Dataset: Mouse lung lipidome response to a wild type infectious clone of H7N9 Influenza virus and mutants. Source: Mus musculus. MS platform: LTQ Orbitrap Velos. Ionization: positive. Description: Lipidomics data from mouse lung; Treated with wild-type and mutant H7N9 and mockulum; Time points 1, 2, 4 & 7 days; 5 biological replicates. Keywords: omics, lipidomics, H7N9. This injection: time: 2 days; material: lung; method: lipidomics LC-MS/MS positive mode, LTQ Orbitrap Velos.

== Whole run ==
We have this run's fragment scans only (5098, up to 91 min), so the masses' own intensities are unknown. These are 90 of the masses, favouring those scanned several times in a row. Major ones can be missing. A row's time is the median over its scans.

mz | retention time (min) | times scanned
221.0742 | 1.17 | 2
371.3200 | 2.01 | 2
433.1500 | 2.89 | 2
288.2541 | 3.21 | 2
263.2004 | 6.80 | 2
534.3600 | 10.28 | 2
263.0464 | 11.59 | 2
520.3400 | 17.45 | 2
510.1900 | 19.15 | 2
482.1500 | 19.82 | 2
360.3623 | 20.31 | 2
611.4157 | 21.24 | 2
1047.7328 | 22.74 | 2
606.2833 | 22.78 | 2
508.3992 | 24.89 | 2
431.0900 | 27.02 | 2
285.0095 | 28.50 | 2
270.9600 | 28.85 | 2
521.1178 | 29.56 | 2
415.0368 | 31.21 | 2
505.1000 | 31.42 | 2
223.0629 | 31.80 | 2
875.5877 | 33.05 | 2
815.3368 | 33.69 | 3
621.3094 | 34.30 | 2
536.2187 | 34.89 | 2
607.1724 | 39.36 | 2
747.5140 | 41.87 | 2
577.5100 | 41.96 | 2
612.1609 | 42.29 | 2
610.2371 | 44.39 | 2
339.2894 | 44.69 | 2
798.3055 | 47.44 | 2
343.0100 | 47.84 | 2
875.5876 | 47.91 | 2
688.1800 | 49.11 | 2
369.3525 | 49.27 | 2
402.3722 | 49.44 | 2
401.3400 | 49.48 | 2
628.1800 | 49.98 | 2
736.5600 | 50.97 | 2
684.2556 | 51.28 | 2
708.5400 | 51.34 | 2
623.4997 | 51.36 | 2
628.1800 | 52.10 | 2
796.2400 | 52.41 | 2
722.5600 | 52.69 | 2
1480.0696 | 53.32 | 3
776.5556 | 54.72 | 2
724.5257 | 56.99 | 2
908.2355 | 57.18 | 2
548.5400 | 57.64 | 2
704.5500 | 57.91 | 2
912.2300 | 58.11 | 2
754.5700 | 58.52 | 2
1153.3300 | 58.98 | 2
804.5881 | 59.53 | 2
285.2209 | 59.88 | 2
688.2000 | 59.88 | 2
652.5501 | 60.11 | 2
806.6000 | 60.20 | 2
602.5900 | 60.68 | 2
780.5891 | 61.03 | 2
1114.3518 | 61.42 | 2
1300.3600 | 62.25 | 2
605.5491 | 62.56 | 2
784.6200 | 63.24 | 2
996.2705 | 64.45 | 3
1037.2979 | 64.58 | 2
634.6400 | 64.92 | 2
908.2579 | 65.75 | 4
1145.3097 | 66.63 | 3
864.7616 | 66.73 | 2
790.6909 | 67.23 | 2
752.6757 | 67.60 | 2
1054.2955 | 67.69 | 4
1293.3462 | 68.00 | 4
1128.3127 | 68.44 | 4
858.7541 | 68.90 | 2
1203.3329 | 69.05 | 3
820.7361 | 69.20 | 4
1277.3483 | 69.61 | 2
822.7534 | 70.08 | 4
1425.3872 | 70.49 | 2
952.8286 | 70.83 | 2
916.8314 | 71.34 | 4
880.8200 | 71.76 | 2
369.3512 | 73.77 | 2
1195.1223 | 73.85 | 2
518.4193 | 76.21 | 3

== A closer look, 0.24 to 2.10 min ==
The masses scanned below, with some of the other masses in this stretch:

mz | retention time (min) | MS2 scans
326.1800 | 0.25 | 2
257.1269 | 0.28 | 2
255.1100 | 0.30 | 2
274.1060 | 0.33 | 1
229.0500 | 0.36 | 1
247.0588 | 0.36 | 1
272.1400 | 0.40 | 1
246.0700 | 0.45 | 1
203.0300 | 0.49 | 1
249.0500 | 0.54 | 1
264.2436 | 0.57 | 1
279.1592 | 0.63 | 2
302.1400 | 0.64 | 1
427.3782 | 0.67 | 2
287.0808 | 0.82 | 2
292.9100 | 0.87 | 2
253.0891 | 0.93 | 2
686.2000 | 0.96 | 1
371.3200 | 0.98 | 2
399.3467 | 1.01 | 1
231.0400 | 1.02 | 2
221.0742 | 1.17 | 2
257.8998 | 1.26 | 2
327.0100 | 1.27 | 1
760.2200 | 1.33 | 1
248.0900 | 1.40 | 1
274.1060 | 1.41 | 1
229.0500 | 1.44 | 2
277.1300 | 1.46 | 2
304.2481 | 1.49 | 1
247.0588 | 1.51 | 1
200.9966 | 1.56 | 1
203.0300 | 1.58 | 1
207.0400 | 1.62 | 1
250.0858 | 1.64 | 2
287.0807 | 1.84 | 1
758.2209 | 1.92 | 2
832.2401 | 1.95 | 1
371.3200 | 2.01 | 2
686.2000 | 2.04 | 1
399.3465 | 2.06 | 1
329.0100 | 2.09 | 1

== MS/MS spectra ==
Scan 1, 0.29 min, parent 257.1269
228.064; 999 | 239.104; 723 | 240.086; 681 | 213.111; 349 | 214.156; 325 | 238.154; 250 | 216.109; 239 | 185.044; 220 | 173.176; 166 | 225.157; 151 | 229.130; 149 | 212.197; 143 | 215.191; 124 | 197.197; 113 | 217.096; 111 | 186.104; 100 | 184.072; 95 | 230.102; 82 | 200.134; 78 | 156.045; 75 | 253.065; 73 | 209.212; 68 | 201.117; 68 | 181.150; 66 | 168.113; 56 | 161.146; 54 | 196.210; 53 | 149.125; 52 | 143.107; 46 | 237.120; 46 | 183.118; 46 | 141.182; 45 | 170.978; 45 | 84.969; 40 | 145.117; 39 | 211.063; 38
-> No annotation.

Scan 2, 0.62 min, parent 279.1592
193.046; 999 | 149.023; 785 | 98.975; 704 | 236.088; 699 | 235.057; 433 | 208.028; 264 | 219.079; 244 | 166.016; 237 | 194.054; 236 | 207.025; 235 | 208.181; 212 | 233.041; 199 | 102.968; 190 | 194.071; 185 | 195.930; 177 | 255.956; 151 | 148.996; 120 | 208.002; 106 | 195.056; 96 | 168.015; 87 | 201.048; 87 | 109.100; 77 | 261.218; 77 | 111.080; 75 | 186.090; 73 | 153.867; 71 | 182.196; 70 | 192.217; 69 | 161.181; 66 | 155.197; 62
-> The ion is C16H23O4+. A better scan would help confirm this.

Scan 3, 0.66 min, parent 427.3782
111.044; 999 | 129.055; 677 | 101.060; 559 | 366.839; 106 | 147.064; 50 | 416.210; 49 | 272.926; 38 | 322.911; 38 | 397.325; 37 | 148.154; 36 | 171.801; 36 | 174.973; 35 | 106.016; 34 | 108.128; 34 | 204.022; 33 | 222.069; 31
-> Tentative formulas, best first: C26H51O4+ 0.80. Top candidate: [M+H]+ of C26H50O4. If C26H51O4+: fragment formulas: 129.055 C6H9O3+, 111.044 C6H7O2+, 101.060 C5H9O2+.

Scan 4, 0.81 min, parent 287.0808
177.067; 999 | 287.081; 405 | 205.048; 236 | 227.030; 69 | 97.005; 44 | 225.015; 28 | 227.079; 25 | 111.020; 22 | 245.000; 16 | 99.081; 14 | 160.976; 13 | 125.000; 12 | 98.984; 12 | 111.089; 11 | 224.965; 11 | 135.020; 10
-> Tentative formulas, best first: C9H21O6P2+ 0.26.

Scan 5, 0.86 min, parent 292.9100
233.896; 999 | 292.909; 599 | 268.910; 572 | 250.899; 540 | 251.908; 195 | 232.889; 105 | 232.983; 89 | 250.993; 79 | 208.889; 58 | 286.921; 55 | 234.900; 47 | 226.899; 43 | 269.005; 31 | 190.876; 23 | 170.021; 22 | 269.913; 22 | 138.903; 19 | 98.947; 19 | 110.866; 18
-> Reads as inorganic or metal-containing ion.

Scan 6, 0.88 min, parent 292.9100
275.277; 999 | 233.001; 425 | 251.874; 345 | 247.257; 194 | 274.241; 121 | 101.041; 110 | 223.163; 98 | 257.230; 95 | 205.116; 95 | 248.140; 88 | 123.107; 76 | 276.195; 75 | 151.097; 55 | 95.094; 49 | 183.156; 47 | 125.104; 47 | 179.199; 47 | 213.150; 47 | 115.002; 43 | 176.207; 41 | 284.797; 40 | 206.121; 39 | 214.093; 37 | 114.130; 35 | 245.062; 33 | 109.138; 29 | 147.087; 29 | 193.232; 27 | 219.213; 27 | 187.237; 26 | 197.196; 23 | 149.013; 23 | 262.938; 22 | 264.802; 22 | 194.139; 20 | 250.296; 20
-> Reads as inorganic or metal-containing ion. A better scan would help confirm this.

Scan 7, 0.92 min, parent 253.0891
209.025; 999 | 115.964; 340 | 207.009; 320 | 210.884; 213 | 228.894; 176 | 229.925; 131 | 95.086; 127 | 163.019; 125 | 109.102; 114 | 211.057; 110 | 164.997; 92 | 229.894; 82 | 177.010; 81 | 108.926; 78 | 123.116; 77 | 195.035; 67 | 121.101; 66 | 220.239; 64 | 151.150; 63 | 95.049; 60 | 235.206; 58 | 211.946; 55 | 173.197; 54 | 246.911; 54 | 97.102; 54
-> Low-mass fragments fit 123.116 C9H15+, 121.101 C9H13+, 109.102 C8H13+, 97.102 C7H13+, 95.086 C7H11+.

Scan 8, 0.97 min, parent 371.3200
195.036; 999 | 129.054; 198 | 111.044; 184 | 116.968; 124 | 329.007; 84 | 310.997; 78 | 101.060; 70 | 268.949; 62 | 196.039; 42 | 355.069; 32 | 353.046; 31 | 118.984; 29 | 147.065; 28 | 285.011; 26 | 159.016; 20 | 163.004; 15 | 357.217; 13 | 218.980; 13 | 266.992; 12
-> Low-mass fragments fit 111.044 C6H7O2+, 101.060 C5H9O2+.

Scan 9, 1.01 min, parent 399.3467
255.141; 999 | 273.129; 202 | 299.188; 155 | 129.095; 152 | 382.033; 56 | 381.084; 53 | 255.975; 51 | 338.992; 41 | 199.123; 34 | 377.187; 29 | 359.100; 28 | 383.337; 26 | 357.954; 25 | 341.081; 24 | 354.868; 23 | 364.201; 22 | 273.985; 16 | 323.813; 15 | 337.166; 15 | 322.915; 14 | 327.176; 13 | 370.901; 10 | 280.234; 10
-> The ion is C24H47O4+. A better scan would help confirm this. Some main peaks are unassigned, so the spectrum may be mixed.

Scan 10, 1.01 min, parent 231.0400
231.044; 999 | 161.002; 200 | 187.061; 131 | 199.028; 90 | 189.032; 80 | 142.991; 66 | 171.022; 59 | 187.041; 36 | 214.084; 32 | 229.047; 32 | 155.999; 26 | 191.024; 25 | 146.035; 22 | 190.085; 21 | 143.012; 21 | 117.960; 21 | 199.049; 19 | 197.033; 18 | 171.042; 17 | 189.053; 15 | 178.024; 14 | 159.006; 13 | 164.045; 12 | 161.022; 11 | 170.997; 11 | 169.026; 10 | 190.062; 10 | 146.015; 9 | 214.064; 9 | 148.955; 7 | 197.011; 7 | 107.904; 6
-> Likely formula C8H10N2O4S ([M+H]+, ion C8H11N2O4S+).
Peaks: 117.960: C2NO3S+; 142.991: C4H3N2O2S+ (loss of C4H8O2); 155.999: C5H4N2O2S+•; 161.002: C4H5N2O3S+ (loss of C4H6O); 171.022: C6H7N2O2S+ (loss of C2H4O2); 189.032: C6H9N2O3S+ (loss of C2H2O); 231.044: C8H11N2O4S+ precursor

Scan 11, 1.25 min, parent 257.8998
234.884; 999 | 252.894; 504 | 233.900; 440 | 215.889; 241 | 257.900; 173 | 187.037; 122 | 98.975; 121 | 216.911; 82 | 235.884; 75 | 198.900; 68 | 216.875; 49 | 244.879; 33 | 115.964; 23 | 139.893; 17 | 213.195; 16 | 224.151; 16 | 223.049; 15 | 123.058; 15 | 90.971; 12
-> Reads as inorganic or metal-containing ion.

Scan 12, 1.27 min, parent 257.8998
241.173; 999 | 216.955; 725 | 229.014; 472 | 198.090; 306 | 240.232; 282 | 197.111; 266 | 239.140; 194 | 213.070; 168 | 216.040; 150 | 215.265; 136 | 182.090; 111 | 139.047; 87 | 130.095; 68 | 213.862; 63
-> Reads as inorganic or metal-containing ion. A better scan would help confirm this.

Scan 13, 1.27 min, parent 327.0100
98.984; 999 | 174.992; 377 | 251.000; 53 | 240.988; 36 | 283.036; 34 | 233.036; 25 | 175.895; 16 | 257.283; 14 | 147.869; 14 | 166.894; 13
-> Ion formula probably C9H19Cl3O4P+.
Chance of each structure for C9H18Cl3O4P [M+H]+: Tris(2-chloropropyl) phosphate, CC(Cl)COP(=O)(OCC(C)Cl)OCC(C)Cl (0.39); Tris(1-chloro-2-propyl)phosphate, CC(CCl)OP(=O)(OC(C)CCl)OC(C)CCl (0.17); bis(1-chloropropan-2-yl) 2-chloropropyl phosphate, CC(Cl)COP(=O)(OC(C)CCl)OC(C)CCl (0.06); 1-chloropropan-2-yl bis(2-chloropropyl) phosphate, CC(Cl)COP(=O)(OCC(C)Cl)OC(C)CCl (0.04); Tris(3-chloropropyl) phosphate, O=P(OCCCCl)(OCCCCl)OCCCCl (0.04); none of these (0.30)

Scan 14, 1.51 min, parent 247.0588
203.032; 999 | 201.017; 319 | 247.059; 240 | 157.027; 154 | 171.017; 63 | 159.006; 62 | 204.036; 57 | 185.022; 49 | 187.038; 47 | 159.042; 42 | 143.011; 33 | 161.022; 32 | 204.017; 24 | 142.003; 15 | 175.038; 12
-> Losses from the precursor: C2H6O to 201.017. Tentative formulas, best first: C7H12N4O4P+ 0.49.

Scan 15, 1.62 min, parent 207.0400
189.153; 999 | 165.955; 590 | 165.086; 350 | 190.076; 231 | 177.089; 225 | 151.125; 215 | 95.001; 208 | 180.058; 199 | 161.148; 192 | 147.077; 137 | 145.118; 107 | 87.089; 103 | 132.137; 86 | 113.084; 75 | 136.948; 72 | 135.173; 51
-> No confident match or formula.

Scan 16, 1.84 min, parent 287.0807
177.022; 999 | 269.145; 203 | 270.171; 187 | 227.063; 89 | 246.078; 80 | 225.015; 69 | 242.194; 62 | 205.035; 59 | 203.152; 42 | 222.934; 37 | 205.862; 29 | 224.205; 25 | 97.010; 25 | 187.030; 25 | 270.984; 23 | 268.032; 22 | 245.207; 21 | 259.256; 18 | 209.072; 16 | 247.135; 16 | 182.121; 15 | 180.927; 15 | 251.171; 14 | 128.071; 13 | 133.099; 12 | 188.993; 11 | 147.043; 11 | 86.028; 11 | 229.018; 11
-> Tentative formulas, best first: C18H11N2O2+ 0.16.

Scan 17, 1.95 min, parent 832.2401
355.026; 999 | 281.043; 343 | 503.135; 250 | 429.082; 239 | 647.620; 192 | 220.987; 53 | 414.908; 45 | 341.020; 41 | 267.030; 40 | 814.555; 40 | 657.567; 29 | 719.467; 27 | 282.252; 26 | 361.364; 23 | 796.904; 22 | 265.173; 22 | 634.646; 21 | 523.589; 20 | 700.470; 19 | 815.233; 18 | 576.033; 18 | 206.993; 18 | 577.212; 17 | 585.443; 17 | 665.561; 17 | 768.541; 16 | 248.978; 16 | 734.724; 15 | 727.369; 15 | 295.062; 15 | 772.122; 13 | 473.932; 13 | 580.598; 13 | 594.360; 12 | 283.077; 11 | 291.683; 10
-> Reads as siloxane background ion. A better scan would help confirm this.

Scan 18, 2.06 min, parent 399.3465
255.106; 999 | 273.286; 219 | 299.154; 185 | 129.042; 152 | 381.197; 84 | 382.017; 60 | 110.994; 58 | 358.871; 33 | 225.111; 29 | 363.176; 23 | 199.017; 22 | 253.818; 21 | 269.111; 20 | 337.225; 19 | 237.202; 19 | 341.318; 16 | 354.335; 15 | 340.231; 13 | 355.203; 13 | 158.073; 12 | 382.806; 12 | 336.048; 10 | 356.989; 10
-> The ion is C24H47O4+. A better scan would help confirm this. Some main peaks are unassigned, so the spectrum may be mixed.

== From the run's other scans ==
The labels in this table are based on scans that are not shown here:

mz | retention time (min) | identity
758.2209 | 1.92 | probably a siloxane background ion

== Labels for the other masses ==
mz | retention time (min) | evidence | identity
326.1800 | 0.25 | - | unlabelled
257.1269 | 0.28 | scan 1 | unlabelled
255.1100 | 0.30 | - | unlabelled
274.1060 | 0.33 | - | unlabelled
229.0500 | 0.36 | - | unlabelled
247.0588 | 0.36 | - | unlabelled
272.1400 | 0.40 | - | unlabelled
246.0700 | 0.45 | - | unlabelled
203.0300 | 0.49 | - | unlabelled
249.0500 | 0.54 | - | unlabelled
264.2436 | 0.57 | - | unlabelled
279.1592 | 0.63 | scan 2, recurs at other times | probably C16H23O4+ (perhaps background, or a peak's tail)
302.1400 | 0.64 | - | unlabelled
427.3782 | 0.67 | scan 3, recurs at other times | unlabelled (perhaps background, or a peak's tail)
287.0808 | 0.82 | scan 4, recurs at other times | unlabelled (perhaps background, or a peak's tail)
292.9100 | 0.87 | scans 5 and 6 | probably an inorganic or metal-containing ion
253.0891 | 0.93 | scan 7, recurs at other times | unlabelled (perhaps background, or a peak's tail)
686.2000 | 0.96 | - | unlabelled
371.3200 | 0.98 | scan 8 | unlabelled
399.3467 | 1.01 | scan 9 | probably C24H47O4+ (the spectrum may be mixed)
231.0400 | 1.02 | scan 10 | probably C8H10N2O4S [M+H]+
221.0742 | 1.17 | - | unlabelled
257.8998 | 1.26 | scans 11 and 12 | probably an inorganic or metal-containing ion
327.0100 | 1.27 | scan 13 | tentatively C9H19Cl3O4P+
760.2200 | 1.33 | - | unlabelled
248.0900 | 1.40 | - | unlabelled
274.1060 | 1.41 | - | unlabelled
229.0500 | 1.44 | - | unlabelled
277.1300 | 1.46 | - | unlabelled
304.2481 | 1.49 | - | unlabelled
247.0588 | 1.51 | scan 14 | unlabelled
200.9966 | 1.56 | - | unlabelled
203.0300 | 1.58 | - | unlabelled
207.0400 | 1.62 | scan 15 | unlabelled
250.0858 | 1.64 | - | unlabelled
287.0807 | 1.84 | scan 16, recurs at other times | unlabelled (perhaps background, or a peak's tail)
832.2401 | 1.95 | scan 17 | probably a siloxane background ion
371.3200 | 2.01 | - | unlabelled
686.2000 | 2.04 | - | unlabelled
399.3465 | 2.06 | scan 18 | probably C24H47O4+ (the spectrum may be mixed)
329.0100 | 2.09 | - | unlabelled